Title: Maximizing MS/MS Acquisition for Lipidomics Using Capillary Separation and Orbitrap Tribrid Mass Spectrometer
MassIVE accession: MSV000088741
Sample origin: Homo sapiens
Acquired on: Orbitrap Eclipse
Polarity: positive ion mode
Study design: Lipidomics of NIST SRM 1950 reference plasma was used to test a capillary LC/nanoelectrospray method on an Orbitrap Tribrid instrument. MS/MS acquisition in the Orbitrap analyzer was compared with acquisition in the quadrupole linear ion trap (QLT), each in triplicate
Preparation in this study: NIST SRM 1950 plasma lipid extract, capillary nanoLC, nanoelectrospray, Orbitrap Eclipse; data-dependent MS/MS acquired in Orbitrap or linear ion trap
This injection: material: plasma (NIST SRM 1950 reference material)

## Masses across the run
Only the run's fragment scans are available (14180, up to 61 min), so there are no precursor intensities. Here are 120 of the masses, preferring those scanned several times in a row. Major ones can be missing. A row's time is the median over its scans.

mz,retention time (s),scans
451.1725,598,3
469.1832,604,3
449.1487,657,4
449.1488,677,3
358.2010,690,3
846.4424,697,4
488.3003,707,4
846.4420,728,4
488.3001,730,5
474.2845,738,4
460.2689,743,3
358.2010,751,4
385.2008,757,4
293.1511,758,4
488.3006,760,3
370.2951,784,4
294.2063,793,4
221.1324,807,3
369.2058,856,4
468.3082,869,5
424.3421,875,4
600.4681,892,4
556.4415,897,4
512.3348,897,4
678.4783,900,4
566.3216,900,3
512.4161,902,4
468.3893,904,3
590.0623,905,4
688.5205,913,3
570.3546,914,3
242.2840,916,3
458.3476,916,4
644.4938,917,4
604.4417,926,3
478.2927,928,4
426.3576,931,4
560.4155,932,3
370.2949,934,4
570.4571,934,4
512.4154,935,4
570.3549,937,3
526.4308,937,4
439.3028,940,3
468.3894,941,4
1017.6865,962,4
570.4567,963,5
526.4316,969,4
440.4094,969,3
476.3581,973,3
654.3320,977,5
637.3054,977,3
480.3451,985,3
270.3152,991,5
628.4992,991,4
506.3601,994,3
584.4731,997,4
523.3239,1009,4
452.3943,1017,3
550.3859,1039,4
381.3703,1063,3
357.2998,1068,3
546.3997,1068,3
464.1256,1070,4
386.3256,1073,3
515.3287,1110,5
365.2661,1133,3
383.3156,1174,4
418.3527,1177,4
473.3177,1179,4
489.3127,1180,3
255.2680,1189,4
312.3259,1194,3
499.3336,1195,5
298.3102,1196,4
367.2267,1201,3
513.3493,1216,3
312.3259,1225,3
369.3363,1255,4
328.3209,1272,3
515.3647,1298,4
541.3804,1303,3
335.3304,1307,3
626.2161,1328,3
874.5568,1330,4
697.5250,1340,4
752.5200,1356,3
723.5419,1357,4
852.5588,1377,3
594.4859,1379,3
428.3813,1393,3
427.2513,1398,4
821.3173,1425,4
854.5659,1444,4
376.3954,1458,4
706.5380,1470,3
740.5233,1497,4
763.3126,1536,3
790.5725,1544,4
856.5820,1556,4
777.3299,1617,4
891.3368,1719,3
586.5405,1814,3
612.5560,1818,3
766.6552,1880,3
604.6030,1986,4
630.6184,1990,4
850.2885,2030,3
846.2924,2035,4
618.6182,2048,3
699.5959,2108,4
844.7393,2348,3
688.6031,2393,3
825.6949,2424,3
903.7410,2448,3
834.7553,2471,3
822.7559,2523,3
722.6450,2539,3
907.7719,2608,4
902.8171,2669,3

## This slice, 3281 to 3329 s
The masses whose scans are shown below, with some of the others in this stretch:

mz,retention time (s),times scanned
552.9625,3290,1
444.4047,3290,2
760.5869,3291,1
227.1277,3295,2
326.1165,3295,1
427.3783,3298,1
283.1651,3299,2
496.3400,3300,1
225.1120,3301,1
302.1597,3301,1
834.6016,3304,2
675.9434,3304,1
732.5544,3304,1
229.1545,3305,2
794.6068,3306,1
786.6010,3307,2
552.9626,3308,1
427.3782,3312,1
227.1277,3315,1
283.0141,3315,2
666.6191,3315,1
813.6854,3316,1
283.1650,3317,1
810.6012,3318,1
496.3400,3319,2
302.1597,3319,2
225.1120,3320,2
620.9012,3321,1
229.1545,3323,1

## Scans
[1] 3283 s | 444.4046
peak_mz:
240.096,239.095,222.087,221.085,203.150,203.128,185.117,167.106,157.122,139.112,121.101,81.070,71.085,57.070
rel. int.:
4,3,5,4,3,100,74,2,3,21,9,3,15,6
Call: Composition C26H54NO4+; not identified further. (p = 1.00). Class: Fatty Acyls.
Peak assignments:
- m/z 57.070 C4H9+
- m/z 71.085 C5H11+
- m/z 121.101 C9H13+
- m/z 139.112 C9H15O+
- m/z 185.117 C10H17O3+
- m/z 203.128 C10H19O4+

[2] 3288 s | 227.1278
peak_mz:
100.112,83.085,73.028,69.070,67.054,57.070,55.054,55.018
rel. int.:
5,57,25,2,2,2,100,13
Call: Composition C12H19O4+; not identified further. (p = 1.00).
Peak assignments:
- m/z 55.018 C3H3O+ loss of C9H16O3
- m/z 55.054 C4H7+ loss of C8H12O4
- m/z 73.028 C3H5O2+ loss of C9H14O2
- m/z 83.085 C6H11+ loss of C6H8O4

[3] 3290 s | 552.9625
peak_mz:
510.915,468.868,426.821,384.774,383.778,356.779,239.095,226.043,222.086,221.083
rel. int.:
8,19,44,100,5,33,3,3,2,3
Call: Reads as inorganic or metal-containing ion. (p = 0.80)

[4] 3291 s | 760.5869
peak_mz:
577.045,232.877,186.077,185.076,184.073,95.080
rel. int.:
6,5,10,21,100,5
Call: phosphatidylcholine; PC 34:1; C42H82NO8P; [M+H]+.
Peak assignments:
- m/z 184.073 C5H15NO4P+

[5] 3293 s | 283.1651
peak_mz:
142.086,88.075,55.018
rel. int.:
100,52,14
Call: Ion formula probably C14H23N2O4+. (p = 0.74).
Peak assignments:
- m/z 55.018 C3H3O+
- m/z 88.075 C4H10NO+ loss of C10H13NO3
- m/z 142.086 C7H12NO2+ loss of C7H11NO2

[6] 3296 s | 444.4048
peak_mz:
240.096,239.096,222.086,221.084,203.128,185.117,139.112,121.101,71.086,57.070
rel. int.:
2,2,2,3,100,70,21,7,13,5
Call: Likely formula C26H50O4 ([M+NH4]+, ion C26H54NO4+). (p = 0.96). Class: Fatty Acyls.
Peak assignments:
- m/z 57.070 C4H9+
- m/z 71.086 C5H11+
- m/z 121.101 C9H13+
- m/z 139.112 C9H15O+
- m/z 185.117 C10H17O3+
- m/z 203.128 C10H19O4+
Chance of each structure for C26H50O4 [M+NH4]+:
- bis (2ethylhexyl) sebacate, CCCCC(CC)COC(=O)CCCCCCCCC(=O)OCC(CC)CCCC: 22%
- Dioctyl sebacate, CCCCCCCCOC(=O)CCCCCCCCC(=O)OCCCCCCCC: 8%
- not listed: 70%

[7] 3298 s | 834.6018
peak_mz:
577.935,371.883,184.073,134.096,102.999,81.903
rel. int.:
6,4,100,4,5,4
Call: phosphatidylcholine; PC 40:6; C48H84NO8P; [M+H]+.
Peak assignments:
- m/z 134.096 C9H12N+
- m/z 184.073 C5H15NO4P+

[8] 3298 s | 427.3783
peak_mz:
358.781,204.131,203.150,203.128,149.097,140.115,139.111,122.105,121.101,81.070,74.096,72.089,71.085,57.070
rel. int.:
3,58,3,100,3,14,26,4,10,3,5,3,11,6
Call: Likely formula C26H50O4 ([M+H]+, ion C26H51O4+). (p = 0.99). Class: Fatty Acyls.
Peak assignments:
- m/z 57.070 C4H9+
- m/z 71.085 C5H11+
- m/z 121.101 C9H13+
- m/z 139.111 C9H15O+
- m/z 203.128 C10H19O4+

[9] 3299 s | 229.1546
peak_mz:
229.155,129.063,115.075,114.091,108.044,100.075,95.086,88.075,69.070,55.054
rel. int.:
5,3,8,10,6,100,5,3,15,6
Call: Ion formula probably C11H21N2O3+. (p = 0.81).
Peak assignments:
- m/z 55.054 C4H7+ loss of C7H14N2O3
- m/z 69.070 C5H9+ loss of C6H12N2O3
- m/z 95.086 C7H11+ loss of C4H10N2O3
- m/z 100.075 C5H10NO+ loss of C6H11NO2
- m/z 108.044 C6H6NO+
- m/z 114.091 C6H12NO+ loss of C5H9NO2
- m/z 115.075 C6H11O2+ loss of C5H10N2O
- m/z 229.155 precursor

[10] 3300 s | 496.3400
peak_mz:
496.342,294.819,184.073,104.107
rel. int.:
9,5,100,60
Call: Composition C24H51NO7P+; not identified further. (p = 1.00). Class: Glycerophospholipids.
Peak assignments:
- m/z 104.107 C5H14NO+
- m/z 184.073 C5H15NO4P+
- m/z 496.342 precursor

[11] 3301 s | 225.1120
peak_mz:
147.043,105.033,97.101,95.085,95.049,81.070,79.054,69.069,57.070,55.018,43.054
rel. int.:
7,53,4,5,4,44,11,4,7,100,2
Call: Composition C12H17O4+; not identified further. (p = 0.99).
Peak assignments:
- m/z 55.018 C3H3O+ loss of C9H14O3
- m/z 57.070 C4H9+ loss of C8H8O4
- m/z 79.054 C6H7+ loss of C6H10O4
- m/z 81.070 C6H9+ loss of C6H8O4
- m/z 95.085 C7H11+ loss of C5H6O4
- m/z 97.101 C7H13+ loss of C5H4O4
- m/z 105.033 C7H5O+ loss of C5H12O3
- m/z 147.043 C9H7O2+

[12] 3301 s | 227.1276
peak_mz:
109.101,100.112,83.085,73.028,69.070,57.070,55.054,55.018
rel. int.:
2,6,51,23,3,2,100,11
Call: Likely formula C12H18O4 ([M+H]+, ion C12H19O4+). (p = 0.98).
Peak assignments:
- m/z 55.018 C3H3O+ loss of C9H16O3
- m/z 55.054 C4H7+ loss of C8H12O4
- m/z 73.028 C3H5O2+ loss of C9H14O2
- m/z 83.085 C6H11+ loss of C6H8O4
Chance of each structure for C12H18O4 [M+H]+:
- 1,6-Bis(acryloyloxy)hexane, C=CC(=O)OCCCCCCOC(=O)C=C: 49%
- (3-methyl-5-prop-2-enoyloxypentyl) prop-2-enoate, C=CC(=O)OCCC(C)CCOC(=O)C=C: 7%
- 2-prop-2-enoyloxyhexyl prop-2-enoate, C=CC(=O)OCC(CCCC)OC(=O)C=C: 4%
- 5-prop-2-enoyloxyhexyl prop-2-enoate, C=CC(=O)OCCCCC(C)OC(=O)C=C: 4%
- not listed: 36%

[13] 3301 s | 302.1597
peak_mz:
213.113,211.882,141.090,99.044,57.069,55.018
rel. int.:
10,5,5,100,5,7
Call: Likely formula C14H20O6 ([M+NH4]+, ion C14H24NO6+). (p = 0.97).
Peak assignments:
- m/z 55.018 C3H3O+
- m/z 57.069 C4H9+
- m/z 99.044 C5H7O2+
- m/z 141.090 C8H13O2+ loss of C6H11NO4

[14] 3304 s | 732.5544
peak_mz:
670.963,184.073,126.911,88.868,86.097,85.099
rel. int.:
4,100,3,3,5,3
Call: PC 32:1, C40H78NO8P, [M+H]+; phosphatidylcholine by its class-specific fragments.
Peak assignments:
- m/z 86.097 C5H12N+
- m/z 184.073 C5H15NO4P+

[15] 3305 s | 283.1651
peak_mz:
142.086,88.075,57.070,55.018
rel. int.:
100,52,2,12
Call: Ion formula probably C14H23N2O4+. (p = 0.74).
Peak assignments:
- m/z 55.018 C3H3O+
- m/z 88.075 C4H10NO+ loss of C10H13NO3
- m/z 142.086 C7H12NO2+ loss of C7H11NO2

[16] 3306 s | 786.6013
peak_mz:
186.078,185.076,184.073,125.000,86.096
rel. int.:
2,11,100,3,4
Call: phosphatidylcholine; PC 36:2; C44H84NO8P; [M+H]+. Sum composition; the individual chains are not resolved.
Peak assignments:
- m/z 86.096 C5H12N+
- m/z 184.073 C5H15NO4P+

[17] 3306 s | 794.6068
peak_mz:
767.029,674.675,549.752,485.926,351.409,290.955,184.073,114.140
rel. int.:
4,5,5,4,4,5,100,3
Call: ether phosphatidylcholine; PC O-38:5; C46H84NO7P; [M+H]+. Sum composition; the individual chains are not resolved.
Peak assignments:
- m/z 184.073 C5H15NO4P+

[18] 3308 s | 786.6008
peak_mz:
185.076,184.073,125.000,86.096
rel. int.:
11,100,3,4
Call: phosphatidylcholine; PC 36:2; C44H84NO8P; [M+H]+.
Peak assignments:
- m/z 184.073 C5H15NO4P+

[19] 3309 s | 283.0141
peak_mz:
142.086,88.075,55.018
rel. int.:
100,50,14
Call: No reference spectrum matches. No formula scored well. By mass alone: 55.018 C3H3O+.

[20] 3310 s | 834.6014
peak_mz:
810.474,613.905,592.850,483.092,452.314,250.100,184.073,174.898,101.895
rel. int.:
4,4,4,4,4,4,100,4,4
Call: Fragments are those of a phosphatidylcholine. Mass fits PC 40:6, C48H84NO8P, as [M+H]+.
Peak assignments:
- m/z 184.073 C5H15NO4P+

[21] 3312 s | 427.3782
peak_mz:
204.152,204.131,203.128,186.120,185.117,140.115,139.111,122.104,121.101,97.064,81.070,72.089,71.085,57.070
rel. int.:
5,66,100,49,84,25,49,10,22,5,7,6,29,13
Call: Likely formula C26H50O4 ([M+H]+, ion C26H51O4+). (p = 0.99). Class: Fatty Acyls.
Peak assignments:
- m/z 57.070 C4H9+
- m/z 71.085 C5H11+
- m/z 81.070 C6H9+
- m/z 97.064 C6H9O+
- m/z 121.101 C9H13+
- m/z 139.111 C9H15O+
- m/z 185.117 C10H17O3+
- m/z 203.128 C10H19O4+
Chance of each structure for C26H50O4 [M+H]+:
- bis (2ethylhexyl) sebacate, CCCCC(CC)COC(=O)CCCCCCCCC(=O)OCC(CC)CCCC: 10%
- Dioctyl sebacate, CCCCCCCCOC(=O)CCCCCCCCC(=O)OCCCCCCCC: 10%
- bis(6-methylheptyl) decanedioate, CC(C)CCCCCOC(=O)CCCCCCCCC(=O)OCCCCCC(C)C: 3%
- not listed: 77%

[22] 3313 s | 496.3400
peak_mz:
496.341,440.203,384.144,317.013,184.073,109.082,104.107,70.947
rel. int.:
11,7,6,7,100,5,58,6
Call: Lipid: LPC 16:0 (C24H50NO7P, [M+H]+). Branching and the place of the chain on the backbone are not determined.
Peak assignments:
- m/z 104.107 C5H14NO+
- m/z 184.073 C5H15NO4P+
- m/z 496.341 precursor

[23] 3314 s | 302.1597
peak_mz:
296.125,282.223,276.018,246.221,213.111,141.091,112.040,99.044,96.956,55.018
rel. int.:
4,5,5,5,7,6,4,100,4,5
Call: Likely formula C14H20O6 ([M+NH4]+, ion C14H24NO6+). (p = 0.95).
Peak assignments:
- m/z 55.018 C3H3O+
- m/z 99.044 C5H7O2+
- m/z 141.091 C8H13O2+ loss of C6H11NO4
- m/z 213.111 C11H17O4+ loss of C3H7NO2

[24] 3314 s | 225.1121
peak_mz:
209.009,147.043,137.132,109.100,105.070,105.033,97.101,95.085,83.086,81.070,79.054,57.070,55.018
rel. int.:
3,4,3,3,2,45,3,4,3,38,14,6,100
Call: Composition C12H17O4+; not identified further. (p = 0.99).
Peak assignments:
- m/z 55.018 C3H3O+ loss of C9H14O3
- m/z 57.070 C4H9+ loss of C8H8O4
- m/z 79.054 C6H7+ loss of C6H10O4
- m/z 81.070 C6H9+ loss of C6H8O4
- m/z 95.085 C7H11+ loss of C5H6O4
- m/z 105.033 C7H5O+ loss of C5H12O3
- m/z 147.043 C9H7O2+

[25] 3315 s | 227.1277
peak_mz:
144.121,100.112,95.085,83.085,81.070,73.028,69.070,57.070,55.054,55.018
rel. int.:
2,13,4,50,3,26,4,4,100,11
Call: Likely formula C12H18O4 ([M+H]+, ion C12H19O4+). (p = 0.98).
Peak assignments:
- m/z 55.018 C3H3O+ loss of C9H16O3
- m/z 55.054 C4H7+ loss of C8H12O4
- m/z 73.028 C3H5O2+ loss of C9H14O2
- m/z 83.085 C6H11+ loss of C6H8O4
Chance of each structure for C12H18O4 [M+H]+:
- 1,6-Bis(acryloyloxy)hexane, C=CC(=O)OCCCCCCOC(=O)C=C: 49%
- (3-methyl-5-prop-2-enoyloxypentyl) prop-2-enoate, C=CC(=O)OCCC(C)CCOC(=O)C=C: 7%
- 2-prop-2-enoyloxyhexyl prop-2-enoate, C=CC(=O)OCC(CCCC)OC(=O)C=C: 4%
- 5-prop-2-enoyloxyhexyl prop-2-enoate, C=CC(=O)OCCCCC(C)OC(=O)C=C: 4%
- not listed: 36%

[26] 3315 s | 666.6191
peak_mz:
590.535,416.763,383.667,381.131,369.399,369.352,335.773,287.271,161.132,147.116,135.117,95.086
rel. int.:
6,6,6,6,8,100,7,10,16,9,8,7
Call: [M+NH4]+ of CE 18:2, C45H76O2 (rule-based lipid annotation).
Peak assignments:
- m/z 95.086 C7H11+
- m/z 135.117 C10H15+
- m/z 147.116 C11H15+
- m/z 161.132 C12H17+
- m/z 369.352 C27H45+

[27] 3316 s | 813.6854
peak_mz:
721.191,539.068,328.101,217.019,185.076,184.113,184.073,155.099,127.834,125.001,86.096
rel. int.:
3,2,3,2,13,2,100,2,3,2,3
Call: Lipid: SM 42:2;O2 (C47H93N2O6P, [M+H]+).
Peak assignments:
- m/z 184.073 C5H15NO4P+

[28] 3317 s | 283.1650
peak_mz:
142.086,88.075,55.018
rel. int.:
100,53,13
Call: Ion formula probably C14H23N2O4+. (p = 0.74).
Peak assignments:
- m/z 55.018 C3H3O+
- m/z 88.075 C4H10NO+ loss of C10H13NO3
- m/z 142.086 C7H12NO2+ loss of C7H11NO2

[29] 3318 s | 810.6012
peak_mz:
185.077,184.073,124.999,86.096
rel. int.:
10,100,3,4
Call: Fragments are those of a phosphatidylcholine. Mass fits PC 38:4, C46H84NO8P, as [M+H]+.
Peak assignments:
- m/z 184.073 C5H15NO4P+

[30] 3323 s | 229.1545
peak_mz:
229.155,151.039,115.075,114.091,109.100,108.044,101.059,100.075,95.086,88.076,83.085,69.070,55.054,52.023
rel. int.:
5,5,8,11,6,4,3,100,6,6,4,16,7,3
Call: Ion formula probably C11H21N2O3+. (p = 0.81).
Peak assignments:
- m/z 55.054 C4H7+ loss of C7H14N2O3
- m/z 69.070 C5H9+ loss of C6H12N2O3
- m/z 83.085 C6H11+ loss of C5H10N2O3
- m/z 88.076 C4H10NO+ loss of C7H11NO2
- m/z 95.086 C7H11+ loss of C4H10N2O3
- m/z 100.075 C5H10NO+ loss of C6H11NO2
- m/z 108.044 C6H6NO+
- m/z 109.100 C8H13+ loss of C3H8N2O3
- m/z 114.091 C6H12NO+ loss of C5H9NO2
- m/z 115.075 C6H11O2+ loss of C5H10N2O
- m/z 229.155 precursor

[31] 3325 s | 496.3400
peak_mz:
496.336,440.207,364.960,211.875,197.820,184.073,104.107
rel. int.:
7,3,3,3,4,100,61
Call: LPC 16:0, C24H50NO7P, [M+H]+; lysophosphatidylcholine by its class-specific fragments.
Peak assignments:
- m/z 104.107 C5H14NO+
- m/z 184.073 C5H15NO4P+
- m/z 496.336 precursor

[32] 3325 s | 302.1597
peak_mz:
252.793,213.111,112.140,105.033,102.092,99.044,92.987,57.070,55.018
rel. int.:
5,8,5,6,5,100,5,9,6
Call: Likely formula C14H20O6 ([M+NH4]+, ion C14H24NO6+). (p = 0.94).
Peak assignments:
- m/z 55.018 C3H3O+
- m/z 57.070 C4H9+
- m/z 99.044 C5H7O2+
- m/z 105.033 C7H5O+
- m/z 213.111 C11H17O4+ loss of C3H7NO2

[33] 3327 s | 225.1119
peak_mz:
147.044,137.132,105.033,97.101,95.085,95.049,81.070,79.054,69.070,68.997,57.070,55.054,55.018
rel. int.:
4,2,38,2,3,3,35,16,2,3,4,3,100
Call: Composition C12H17O4+; not identified further. (p = 0.99).
Peak assignments:
- m/z 55.018 C3H3O+ loss of C9H14O3
- m/z 79.054 C6H7+ loss of C6H10O4
- m/z 81.070 C6H9+ loss of C6H8O4
- m/z 105.033 C7H5O+ loss of C5H12O3
- m/z 147.044 C9H7O2+

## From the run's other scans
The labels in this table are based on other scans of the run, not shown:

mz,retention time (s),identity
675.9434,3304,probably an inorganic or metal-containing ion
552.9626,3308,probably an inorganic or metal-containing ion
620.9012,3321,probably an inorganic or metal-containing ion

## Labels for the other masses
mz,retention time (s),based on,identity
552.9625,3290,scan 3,probably an inorganic or metal-containing ion
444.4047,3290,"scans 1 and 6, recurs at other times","probably C26H50O4 [M+NH4]+ (perhaps background, or a peak's tail)"
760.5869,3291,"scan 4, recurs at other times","PC 34:1, C42H82NO8P [M+H]+ (perhaps background, or a peak's tail)"
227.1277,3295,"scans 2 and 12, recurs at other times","probably C12H18O4 [M+H]+ (perhaps background, or a peak's tail)"
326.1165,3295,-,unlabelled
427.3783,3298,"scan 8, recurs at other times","probably C26H50O4 [M+H]+ (perhaps background, or a peak's tail)"
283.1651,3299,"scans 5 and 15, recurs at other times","tentatively C14H23N2O4+ (perhaps background, or a peak's tail)"
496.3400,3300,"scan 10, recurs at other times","C24H51NO7P+ (perhaps background, or a peak's tail)"
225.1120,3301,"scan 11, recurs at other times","C12H17O4+ (perhaps background, or a peak's tail)"
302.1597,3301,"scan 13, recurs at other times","probably C14H20O6 [M+NH4]+ (perhaps background, or a peak's tail)"
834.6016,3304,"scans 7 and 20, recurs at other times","PC 40:6, C48H84NO8P [M+H]+ (perhaps background, or a peak's tail)"
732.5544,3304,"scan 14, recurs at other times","PC 32:1, C40H78NO8P [M+H]+ (perhaps background, or a peak's tail)"
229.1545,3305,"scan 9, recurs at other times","tentatively C11H21N2O3+ (perhaps background, or a peak's tail)"
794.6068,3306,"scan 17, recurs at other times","PC O-38:5, C46H84NO7P [M+H]+ (perhaps background, or a peak's tail)"
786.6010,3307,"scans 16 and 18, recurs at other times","PC 36:2, C44H84NO8P [M+H]+ (perhaps background, or a peak's tail)"
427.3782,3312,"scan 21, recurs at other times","probably C26H50O4 [M+H]+ (perhaps background, or a peak's tail)"
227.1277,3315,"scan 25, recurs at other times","probably C12H18O4 [M+H]+ (perhaps background, or a peak's tail)"
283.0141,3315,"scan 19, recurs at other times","unlabelled (perhaps background, or a peak's tail)"
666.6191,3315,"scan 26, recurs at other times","CE 18:2, C45H76O2 [M+NH4]+ (perhaps background, or a peak's tail)"
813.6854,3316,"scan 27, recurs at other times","SM 42:2;O2, C47H93N2O6P [M+H]+ (perhaps background, or a peak's tail)"
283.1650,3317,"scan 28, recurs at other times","tentatively C14H23N2O4+ (perhaps background, or a peak's tail)"
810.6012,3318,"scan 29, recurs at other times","PC 38:4, C46H84NO8P [M+H]+ (perhaps background, or a peak's tail)"
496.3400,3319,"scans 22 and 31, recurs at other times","LPC 16:0, C24H50NO7P [M+H]+ (perhaps background, or a peak's tail)"
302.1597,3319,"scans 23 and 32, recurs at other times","probably C14H20O6 [M+NH4]+ (perhaps background, or a peak's tail)"
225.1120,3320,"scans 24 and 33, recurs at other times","C12H17O4+ (perhaps background, or a peak's tail)"
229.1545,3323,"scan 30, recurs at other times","tentatively C11H21N2O3+ (perhaps background, or a peak's tail)"